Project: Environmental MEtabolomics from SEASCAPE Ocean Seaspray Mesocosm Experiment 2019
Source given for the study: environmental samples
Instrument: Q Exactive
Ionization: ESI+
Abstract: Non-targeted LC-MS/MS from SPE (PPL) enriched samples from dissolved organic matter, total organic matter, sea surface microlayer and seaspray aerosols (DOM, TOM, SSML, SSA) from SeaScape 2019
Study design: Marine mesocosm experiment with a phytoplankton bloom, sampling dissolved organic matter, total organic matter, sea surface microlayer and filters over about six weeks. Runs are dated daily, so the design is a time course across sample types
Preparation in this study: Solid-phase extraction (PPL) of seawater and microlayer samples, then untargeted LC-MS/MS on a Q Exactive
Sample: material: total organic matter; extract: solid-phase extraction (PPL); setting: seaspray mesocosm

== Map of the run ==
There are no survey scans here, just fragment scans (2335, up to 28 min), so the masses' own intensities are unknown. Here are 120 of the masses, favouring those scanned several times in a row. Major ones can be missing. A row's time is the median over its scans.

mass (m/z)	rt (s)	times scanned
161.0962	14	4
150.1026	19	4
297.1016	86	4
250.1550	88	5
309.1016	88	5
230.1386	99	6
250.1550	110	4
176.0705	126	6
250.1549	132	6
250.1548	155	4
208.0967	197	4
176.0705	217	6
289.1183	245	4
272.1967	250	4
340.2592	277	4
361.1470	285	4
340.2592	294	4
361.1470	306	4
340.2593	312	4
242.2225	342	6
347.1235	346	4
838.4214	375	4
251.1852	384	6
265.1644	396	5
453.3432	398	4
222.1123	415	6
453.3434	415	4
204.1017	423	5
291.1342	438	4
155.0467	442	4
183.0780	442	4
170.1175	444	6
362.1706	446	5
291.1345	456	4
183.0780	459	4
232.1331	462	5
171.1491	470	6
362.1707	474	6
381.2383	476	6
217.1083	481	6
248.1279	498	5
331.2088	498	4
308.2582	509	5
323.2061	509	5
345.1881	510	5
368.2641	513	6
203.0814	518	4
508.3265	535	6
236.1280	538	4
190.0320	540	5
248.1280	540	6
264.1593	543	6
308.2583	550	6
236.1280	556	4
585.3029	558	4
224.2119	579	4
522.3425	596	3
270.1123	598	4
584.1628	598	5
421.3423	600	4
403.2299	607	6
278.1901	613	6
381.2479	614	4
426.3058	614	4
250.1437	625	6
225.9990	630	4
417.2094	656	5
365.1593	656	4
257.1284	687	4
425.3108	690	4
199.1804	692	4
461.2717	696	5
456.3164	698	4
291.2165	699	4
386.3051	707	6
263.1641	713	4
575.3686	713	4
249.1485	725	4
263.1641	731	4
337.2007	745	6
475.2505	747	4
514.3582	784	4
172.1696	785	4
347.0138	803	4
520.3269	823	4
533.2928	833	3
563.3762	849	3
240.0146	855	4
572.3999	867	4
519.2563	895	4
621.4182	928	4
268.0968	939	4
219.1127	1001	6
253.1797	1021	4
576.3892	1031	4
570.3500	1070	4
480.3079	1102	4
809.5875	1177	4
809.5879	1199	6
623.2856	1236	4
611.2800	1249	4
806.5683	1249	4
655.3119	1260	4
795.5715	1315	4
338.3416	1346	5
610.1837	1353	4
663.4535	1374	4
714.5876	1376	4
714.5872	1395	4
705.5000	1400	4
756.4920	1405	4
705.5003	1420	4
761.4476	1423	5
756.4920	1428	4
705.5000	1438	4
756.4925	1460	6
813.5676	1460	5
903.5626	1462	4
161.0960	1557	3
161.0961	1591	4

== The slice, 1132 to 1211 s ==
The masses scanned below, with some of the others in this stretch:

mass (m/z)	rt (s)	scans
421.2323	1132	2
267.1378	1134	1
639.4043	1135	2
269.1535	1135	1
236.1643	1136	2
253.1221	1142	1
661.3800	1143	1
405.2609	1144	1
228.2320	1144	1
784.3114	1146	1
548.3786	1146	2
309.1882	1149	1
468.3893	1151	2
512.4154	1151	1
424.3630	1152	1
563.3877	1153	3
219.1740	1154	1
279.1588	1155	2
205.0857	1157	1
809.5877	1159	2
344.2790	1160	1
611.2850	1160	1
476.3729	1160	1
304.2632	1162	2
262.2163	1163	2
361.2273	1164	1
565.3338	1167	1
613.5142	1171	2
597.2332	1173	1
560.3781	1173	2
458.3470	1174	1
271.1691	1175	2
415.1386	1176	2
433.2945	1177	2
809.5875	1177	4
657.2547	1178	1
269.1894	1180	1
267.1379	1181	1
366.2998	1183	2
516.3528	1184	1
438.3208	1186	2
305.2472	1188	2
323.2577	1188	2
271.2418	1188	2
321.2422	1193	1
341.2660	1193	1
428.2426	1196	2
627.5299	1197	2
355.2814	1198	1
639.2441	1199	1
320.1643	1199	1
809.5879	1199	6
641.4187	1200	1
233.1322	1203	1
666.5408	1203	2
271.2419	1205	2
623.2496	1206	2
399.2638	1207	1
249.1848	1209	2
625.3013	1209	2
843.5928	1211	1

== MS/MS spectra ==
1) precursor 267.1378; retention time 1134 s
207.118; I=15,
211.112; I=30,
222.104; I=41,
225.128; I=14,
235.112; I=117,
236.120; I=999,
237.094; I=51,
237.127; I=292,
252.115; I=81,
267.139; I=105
Likely formula C18H18O2 ([M+H]+, ion C18H19O2+).
Peaks: 235.112: C17H15O+ (loss of CH4O); 236.120: C17H16O+•; 237.127: C17H17O+ (loss of CH2O); 267.139: precursor

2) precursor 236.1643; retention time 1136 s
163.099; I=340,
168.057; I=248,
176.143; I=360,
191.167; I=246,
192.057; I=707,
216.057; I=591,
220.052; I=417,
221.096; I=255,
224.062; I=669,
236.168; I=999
The ion is C14H22NO2+. A better scan would help confirm this.

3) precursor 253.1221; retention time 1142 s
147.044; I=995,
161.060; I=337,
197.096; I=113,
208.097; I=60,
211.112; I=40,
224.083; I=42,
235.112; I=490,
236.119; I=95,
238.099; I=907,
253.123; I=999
The ion is C17H17O2+.
Peaks: 147.044: C9H7O2+; 161.060: C10H9O2+ (loss of C7H8); 197.096: C14H13O+ (loss of C3H4O); 211.112: C15H15O+ (loss of C2H2O); 235.112: C17H15O+ (loss of H2O); 238.099: C16H14O2+•; 253.123: precursor

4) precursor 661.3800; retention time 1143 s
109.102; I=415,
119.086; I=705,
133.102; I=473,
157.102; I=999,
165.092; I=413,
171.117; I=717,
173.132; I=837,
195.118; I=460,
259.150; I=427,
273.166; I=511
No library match. No confident formula. By mass alone: 173.132 C13H17+, 171.117 C13H15+, 157.102 C12H13+, 119.086 C9H11+.

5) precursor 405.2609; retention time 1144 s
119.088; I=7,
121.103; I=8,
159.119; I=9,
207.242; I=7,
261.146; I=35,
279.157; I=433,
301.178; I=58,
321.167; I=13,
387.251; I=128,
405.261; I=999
Tentatively misoprostol, CCCCC(C)(O)CC=CC1C(O)CC(=O)C1CCCCCCC(=O)OC or a related isomer (C22H38O5, [M+Na]+).
Peaks: 261.146: C14H22NaO3+; 279.157: C14H24NaO4+; 301.178: C17H26NaO3+; 387.251: C22H36NaO4+ (loss of H2O); 405.261: precursor

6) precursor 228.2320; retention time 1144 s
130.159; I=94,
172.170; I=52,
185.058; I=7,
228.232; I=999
Likely formula C14H29NO ([M+H]+, ion C14H30NO+).
Structure candidates for C14H29NO [M+H]+, most likely first: N,N-dibutylhexanamide, CCCCCC(=O)N(CCCC)CCCC 14%; other 86%
Peaks: 130.159: C8H20N+ (loss of C6H10O); 172.170: C10H22NO+ (loss of C4H8); 228.232: precursor

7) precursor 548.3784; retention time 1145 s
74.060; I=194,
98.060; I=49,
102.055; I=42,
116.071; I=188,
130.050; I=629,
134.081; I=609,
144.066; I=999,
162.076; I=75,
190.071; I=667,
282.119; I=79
Best ion formula, uncertain: C28H54NO9+.
Peaks: 74.060: C3H8NO+; 98.060: C5H8NO+; 102.055: C4H8NO2+; 116.071: C5H10NO2+; 130.050: C5H8NO3+; 134.081: C5H12NO3+; 144.066: C6H10NO3+; 162.076: C6H12NO4+; 190.071: C7H12NO5+; 282.119: C10H20NO8+

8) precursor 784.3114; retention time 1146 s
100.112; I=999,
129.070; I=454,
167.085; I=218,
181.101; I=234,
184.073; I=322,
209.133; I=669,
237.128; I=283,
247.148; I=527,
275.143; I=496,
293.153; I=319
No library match. No confident formula. By mass alone: 129.070 C10H9+, 100.112 C6H14N+.

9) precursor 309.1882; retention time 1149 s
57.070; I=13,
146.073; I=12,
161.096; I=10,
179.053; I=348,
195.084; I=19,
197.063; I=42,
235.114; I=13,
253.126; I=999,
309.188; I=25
Best ion formula, uncertain: C18H29O2S+.
Peaks: 179.053: C10H11OS+; 197.063: C10H13O2S+; 253.126: C14H21O2S+ (loss of C4H8); 309.188: precursor

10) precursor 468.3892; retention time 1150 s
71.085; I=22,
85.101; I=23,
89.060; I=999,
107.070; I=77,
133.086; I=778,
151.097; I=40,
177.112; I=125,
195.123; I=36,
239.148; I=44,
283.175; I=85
Likely formula C24H50O7 ([M+NH4]+, ion C24H54NO7+). Class: Organooxygen compounds.
Structure candidates for C24H50O7 [M+NH4]+, most likely first: Hexaethylene glycol monododecyl ether, CCCCCCCCCCCCOCCOCCOCCOCCOCCOCCO 38%; CCCCCCCCCCC(C)OCCOCCOCCOCCOCCOCCO (in silico) 5%; other 57%
Peaks: 107.070: C4H11O3+; 151.097: C6H15O4+; 239.148: C10H23O6+; 283.175: C12H27O7+

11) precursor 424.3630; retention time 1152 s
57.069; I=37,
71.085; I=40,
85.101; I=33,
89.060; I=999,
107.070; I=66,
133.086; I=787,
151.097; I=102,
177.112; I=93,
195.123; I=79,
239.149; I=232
[M+NH4]+ of C22H46O6; probably Laureth-5, CCCCCCCCCCCCOCCOCCOCCOCCOCCO or a near isomer. Class: Organooxygen compounds.
Peaks: 71.085: C5H11+; 107.070: C4H11O3+; 151.097: C6H15O4+; 195.123: C8H19O5+; 239.149: C10H23O6+

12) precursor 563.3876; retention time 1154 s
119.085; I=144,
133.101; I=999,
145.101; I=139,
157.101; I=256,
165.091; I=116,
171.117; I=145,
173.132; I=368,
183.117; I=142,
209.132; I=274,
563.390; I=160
Likely formula C40H50O2 ([M+H]+, ion C40H51O2+). Class: Prenol lipids.
Peaks: 119.085: C9H11+; 133.101: C10H13+; 145.101: C11H13+; 157.101: C12H13+; 165.091: C10H13O2+; 171.117: C13H15+; 173.132: C13H17+; 183.117: C14H15+; 209.132: C16H17+; 563.390: precursor

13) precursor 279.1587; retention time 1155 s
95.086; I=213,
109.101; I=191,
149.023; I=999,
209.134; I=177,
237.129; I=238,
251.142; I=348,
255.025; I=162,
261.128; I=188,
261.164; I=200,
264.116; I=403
The ion is C16H23O4+.

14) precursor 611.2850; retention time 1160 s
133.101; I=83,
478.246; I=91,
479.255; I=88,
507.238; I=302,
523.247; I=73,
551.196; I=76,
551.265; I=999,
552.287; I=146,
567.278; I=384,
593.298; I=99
Best ion formula, uncertain: C35H39N4O6+.
Peaks: 133.101: C10H13+; 479.255: C28H35N2O5+; 507.238: C31H31N4O3+; 551.265: C33H35N4O4+ (loss of C2H4O2); 552.287: C34H38N3O4+ (loss of CHNO2)

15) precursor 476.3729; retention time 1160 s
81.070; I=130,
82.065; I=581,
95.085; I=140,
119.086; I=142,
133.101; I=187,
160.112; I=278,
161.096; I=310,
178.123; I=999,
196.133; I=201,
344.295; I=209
Best ion formula, uncertain: C29H50NO4+.
Peaks: 81.070: C6H9+; 82.065: C5H8N+; 95.085: C7H11+; 119.086: C9H11+; 133.101: C10H13+; 160.112: C11H14N+; 161.096: C11H13O+; 178.123: C11H16NO+; 196.133: C11H18NO2+; 344.295: C23H38NO+

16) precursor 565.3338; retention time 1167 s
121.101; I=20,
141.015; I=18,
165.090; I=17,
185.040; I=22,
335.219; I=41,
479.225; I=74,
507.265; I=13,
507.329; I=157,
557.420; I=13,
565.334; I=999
Best ion formula, uncertain: C29H50NaO9+.
Peaks: 121.101: C9H13+; 141.015: C4H6NaO4+; 335.219: C18H32NaO4+; 479.225: C23H36NaO9+ (loss of C6H14); 507.329: C27H48NaO7+ (loss of C2H2O2); 565.334: precursor

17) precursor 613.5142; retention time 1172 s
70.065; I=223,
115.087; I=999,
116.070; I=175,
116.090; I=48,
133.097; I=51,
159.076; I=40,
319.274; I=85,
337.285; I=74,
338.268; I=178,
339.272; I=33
Likely formula C35H68N2O6 ([M+H]+, ion C35H69N2O6+). Class: Carboxylic acids and derivatives.
Structure candidates for C35H68N2O6 [M+H]+, most likely first: CC(C)CCCCCCCCCC(O)CC(=O)OC(CCCCCCCCCC(C)C)CC(=O)NC(CCCN)C(=O)O (in silico) 13%; other 87%
Peaks: 70.065: C4H8N+; 115.087: C5H11N2O+; 116.070: C5H10NO2+; 133.097: C5H13N2O2+; 319.274: C20H35N2O+; 337.285: C20H37N2O2+; 338.268: C20H36NO3+

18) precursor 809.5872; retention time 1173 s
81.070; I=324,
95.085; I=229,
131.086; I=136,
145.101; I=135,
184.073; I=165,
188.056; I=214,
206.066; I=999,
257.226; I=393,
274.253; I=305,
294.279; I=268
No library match. No confident formula. By mass alone: 145.101 C11H13+, 131.086 C10H11+, 95.085 C7H11+, 81.070 C6H9+.

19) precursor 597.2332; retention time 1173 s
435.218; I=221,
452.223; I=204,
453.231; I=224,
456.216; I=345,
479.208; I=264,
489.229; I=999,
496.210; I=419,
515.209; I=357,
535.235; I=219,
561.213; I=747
Best ion formula, uncertain: C32H37O11+.

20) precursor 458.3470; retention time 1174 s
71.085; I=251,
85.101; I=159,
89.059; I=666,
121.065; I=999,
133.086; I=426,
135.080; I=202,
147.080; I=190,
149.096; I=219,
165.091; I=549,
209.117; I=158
Tentatively CCCCCCCCCc1ccc(OCCOCCOCCOCCOCCO)cc1 or a related isomer (C25H44O6, [M+NH4]+). Class: Benzene and substituted derivatives.
Structure candidates for C25H44O6 [M+NH4]+, most likely first: CCCCCCCCCc1ccc(OCCOCCOCCOCCOCCO)cc1 17%; CCCCCCC(C)(C)c1ccc(OCCOCCOCCOCCOCCO)cc1 13%; other 70%
Peaks: 71.085: C5H11+; 85.101: C6H13+; 121.065: C8H9O+; 135.080: C9H11O+; 147.080: C10H11O+; 149.096: C10H13O+; 165.091: C10H13O2+; 209.117: C12H17O3+

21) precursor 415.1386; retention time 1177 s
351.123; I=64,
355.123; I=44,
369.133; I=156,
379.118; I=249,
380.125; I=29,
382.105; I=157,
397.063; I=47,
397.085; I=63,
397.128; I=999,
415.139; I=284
Likely formula C22H22O8 ([M+H]+, ion C22H23O8+).
Peaks: 351.123: C21H19O5+ (loss of CH2O2 + H2O); 369.133: C21H21O6+ (loss of CH2O2); 379.118: C22H19O6+ (loss of 2 H2O); 382.105: C21H18O7+•; 397.128: C22H21O7+ (loss of H2O); 415.139: precursor

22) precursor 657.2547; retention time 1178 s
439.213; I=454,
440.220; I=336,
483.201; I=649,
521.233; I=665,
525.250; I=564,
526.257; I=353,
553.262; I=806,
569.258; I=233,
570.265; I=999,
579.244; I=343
Likely formula C35H36N4O9 ([M+H]+, ion C35H37N4O9+). Class: Tetrapyrroles and derivatives. A better scan would help confirm this.
Peaks: 439.213: C27H27N4O2+; 526.257: C33H36NO5+

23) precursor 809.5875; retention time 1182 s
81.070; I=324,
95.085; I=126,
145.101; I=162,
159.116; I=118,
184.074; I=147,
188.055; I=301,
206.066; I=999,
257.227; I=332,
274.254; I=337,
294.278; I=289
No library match. No confident formula. By mass alone: 145.101 C11H13+, 95.085 C7H11+, 81.070 C6H9+.

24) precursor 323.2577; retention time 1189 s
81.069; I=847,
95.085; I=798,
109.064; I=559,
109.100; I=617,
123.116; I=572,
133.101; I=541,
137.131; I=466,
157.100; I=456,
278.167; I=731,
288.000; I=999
The ion is C20H35O3+.

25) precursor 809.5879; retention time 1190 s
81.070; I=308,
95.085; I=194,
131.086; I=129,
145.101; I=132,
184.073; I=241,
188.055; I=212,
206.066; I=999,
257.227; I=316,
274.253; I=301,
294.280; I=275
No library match. No confident formula. By mass alone: 145.101 C11H13+, 131.086 C10H11+, 95.085 C7H11+, 81.070 C6H9+.

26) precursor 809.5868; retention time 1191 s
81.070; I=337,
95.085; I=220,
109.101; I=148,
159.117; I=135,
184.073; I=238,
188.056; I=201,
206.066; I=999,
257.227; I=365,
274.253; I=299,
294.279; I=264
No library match. No confident formula. By mass alone: 159.117 C12H15+, 109.101 C8H13+, 95.085 C7H11+, 81.070 C6H9+.

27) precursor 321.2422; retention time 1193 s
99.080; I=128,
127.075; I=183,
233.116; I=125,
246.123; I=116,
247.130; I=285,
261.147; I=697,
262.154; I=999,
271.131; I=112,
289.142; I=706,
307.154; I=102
The ion is C20H33O3+. A better scan would help confirm this.

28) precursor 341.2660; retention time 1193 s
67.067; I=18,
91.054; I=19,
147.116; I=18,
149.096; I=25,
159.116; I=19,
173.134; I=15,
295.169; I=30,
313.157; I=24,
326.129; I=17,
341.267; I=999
The ion is C18H38NaO4+. Another ion of the same compound would help confirm this.

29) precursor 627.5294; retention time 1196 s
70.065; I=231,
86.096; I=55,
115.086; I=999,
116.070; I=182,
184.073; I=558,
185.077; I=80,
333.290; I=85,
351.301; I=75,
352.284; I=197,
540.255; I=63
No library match. No confident formula. By mass alone: 116.070 C5H10NO2+, 115.086 C5H11N2O+, 86.096 C5H12N+, 70.065 C4H8N+. Possible markers: 70.065 (proline immonium).

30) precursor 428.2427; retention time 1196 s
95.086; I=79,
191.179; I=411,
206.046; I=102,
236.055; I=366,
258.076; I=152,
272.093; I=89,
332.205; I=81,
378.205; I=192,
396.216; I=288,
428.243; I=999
Likely formula C25H33NO5 ([M+H]+, ion C25H34NO5+).
Peaks: 95.086: C7H11+; 191.179: C14H23+; 206.046: C10H8NO4+; 236.055: C11H10NO5+; 258.076: C14H12NO4+; 378.205: C24H28NO3+; 396.216: C24H30NO4+ (loss of CH4O); 428.243: precursor

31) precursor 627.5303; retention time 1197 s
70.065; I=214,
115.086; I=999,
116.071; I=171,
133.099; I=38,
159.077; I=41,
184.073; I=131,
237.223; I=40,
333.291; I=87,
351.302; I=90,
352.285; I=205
Likely formula C36H70N2O6 ([M+H]+, ion C36H71N2O6+). Class: Carboxylic acids and derivatives.
Peaks: 70.065: C4H8N+; 115.086: C5H11N2O+; 116.071: C5H10NO2+; 159.077: C6H11N2O3+; 333.291: C21H37N2O+; 352.285: C21H38NO3+

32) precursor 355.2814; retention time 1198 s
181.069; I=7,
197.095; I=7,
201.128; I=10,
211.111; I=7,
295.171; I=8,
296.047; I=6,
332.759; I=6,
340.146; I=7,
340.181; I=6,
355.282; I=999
The ion is C19H40NaO4+. Another ion of the same compound would help confirm this.

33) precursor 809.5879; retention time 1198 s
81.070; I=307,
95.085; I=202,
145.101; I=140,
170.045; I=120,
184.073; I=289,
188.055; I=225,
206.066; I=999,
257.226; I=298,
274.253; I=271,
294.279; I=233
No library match. No confident formula. By mass alone: 170.045 C7H8NO4+, 145.101 C11H13+, 95.085 C7H11+, 81.070 C6H9+.

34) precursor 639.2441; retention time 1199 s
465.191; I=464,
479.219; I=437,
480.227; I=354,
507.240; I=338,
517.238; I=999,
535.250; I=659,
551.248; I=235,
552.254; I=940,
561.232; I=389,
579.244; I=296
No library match. No confident formula.

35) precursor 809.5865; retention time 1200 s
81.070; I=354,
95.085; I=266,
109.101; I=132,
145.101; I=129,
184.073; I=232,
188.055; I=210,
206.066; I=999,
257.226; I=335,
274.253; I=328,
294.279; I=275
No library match. No confident formula. By mass alone: 145.101 C11H13+, 109.101 C8H13+, 95.085 C7H11+, 81.070 C6H9+.

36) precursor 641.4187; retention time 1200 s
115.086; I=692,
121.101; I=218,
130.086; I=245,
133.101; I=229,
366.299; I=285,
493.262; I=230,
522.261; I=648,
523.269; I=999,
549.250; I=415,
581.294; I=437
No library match. No confident formula. By mass alone: 133.101 C10H13+, 130.086 C6H12NO2+, 121.101 C9H13+, 115.086 C5H11N2O+.

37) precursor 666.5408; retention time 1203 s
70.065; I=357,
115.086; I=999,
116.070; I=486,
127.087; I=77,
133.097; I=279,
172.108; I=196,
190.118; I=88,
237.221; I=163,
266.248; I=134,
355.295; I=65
Best ion formula, uncertain: C38H72N3O6+.
Peaks: 70.065: C4H8N+; 115.086: C5H11N2O+; 116.070: C5H10NO2+; 127.087: C6H11N2O+; 133.097: C5H13N2O2+; 172.108: C7H14N3O2+; 190.118: C7H16N3O3+; 237.221: C16H29O+; 266.248: C17H32NO+; 355.295: C20H39N2O3+

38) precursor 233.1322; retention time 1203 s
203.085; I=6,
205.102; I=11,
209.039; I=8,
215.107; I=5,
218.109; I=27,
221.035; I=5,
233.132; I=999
Best ion formula, uncertain: C18H17+.
Peaks: 203.085: C16H11+ (loss of C2H6); 218.109: C17H14+•; 233.132: precursor

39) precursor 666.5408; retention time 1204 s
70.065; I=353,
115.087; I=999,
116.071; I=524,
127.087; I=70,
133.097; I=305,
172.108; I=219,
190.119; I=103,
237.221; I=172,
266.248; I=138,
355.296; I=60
Best ion formula, uncertain: C38H72N3O6+.
Peaks: 70.065: C4H8N+; 115.087: C5H11N2O+; 116.071: C5H10NO2+; 127.087: C6H11N2O+; 133.097: C5H13N2O2+; 172.108: C7H14N3O2+; 190.119: C7H16N3O3+; 237.221: C16H29O+; 266.248: C17H32NO+; 355.296: C20H39N2O3+

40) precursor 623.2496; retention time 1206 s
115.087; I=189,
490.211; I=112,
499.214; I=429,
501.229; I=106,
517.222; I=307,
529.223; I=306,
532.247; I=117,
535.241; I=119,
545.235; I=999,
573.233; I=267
Best ion formula, uncertain: C35H35N4O7+. Class: Tetrapyrroles and derivatives.
Peaks: 115.087: C5H11N2O+; 490.211: C31H28N3O3+; 501.229: C32H29N4O2+; 532.247: C33H32N4O3+•; 573.233: C31H33N4O7+ (loss of C4H2)

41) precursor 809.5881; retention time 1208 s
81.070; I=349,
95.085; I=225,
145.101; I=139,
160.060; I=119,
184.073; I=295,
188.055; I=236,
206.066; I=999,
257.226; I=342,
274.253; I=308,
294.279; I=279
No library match. No confident formula. By mass alone: 160.060 C6H10NO4+, 145.101 C11H13+, 95.085 C7H11+, 81.070 C6H9+.

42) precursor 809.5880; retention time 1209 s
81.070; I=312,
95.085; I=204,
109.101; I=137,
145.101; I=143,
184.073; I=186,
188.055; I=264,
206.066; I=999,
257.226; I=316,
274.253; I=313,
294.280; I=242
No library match. No confident formula. By mass alone: 145.101 C11H13+, 109.101 C8H13+, 95.085 C7H11+, 81.070 C6H9+.

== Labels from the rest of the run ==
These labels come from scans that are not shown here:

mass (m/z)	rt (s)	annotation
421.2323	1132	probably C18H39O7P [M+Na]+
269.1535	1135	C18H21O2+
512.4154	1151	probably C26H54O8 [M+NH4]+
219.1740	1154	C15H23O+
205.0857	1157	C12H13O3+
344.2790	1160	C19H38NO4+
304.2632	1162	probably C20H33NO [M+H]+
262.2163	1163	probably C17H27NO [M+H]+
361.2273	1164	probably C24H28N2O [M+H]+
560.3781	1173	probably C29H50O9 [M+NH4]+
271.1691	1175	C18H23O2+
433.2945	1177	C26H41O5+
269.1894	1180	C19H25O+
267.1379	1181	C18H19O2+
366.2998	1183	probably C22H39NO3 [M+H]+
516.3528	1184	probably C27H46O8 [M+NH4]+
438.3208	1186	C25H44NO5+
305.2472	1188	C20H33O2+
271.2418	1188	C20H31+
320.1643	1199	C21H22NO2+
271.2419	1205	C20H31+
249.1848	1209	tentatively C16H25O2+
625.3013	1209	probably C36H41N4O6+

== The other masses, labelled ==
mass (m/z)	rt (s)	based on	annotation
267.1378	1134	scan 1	probably C18H18O2 [M+H]+
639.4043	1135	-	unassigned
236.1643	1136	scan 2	probably C14H22NO2+
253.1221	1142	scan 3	C17H17O2+
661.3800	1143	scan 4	unassigned
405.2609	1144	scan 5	tentatively misoprostol or an isomer, C22H38O5 [M+Na]+
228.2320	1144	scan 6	probably C14H29NO [M+H]+
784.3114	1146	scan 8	unassigned
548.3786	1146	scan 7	tentatively C28H54NO9+
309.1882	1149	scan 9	tentatively C18H29O2S+
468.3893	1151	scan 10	probably C24H50O7 [M+NH4]+
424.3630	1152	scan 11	likely Laureth-5 or an isomer, C22H46O6 [M+NH4]+, usually a lab contaminant
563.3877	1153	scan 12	probably C40H50O2 [M+H]+
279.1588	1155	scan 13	probably C16H23O4+
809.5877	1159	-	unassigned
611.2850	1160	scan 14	tentatively C35H39N4O6+
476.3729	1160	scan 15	tentatively C29H50NO4+
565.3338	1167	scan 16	tentatively C29H50NaO9+
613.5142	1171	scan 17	probably C35H68N2O6 [M+H]+
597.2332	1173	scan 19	tentatively C32H37O11+
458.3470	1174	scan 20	tentatively CCCCCCCCCc1ccc(OCCOCCOCCOCCOCCO)cc1 or an isomer, C25H44O6 [M+NH4]+, usually a lab contaminant
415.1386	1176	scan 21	probably C22H22O8 [M+H]+
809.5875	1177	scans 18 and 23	unassigned
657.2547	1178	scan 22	probably C35H36N4O9 [M+H]+
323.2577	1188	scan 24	probably C20H35O3+
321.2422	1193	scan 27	probably C20H33O3+
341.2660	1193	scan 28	probably C18H38NaO4+
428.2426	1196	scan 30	probably C25H33NO5 [M+H]+
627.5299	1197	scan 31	probably C36H70N2O6 [M+H]+
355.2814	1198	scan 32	probably C19H40NaO4+
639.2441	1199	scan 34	unassigned
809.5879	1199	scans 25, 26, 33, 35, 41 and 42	unassigned
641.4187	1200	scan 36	unassigned
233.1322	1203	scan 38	tentatively C18H17+
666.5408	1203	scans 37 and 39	tentatively C38H72N3O6+
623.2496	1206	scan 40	tentatively C35H35N4O7+
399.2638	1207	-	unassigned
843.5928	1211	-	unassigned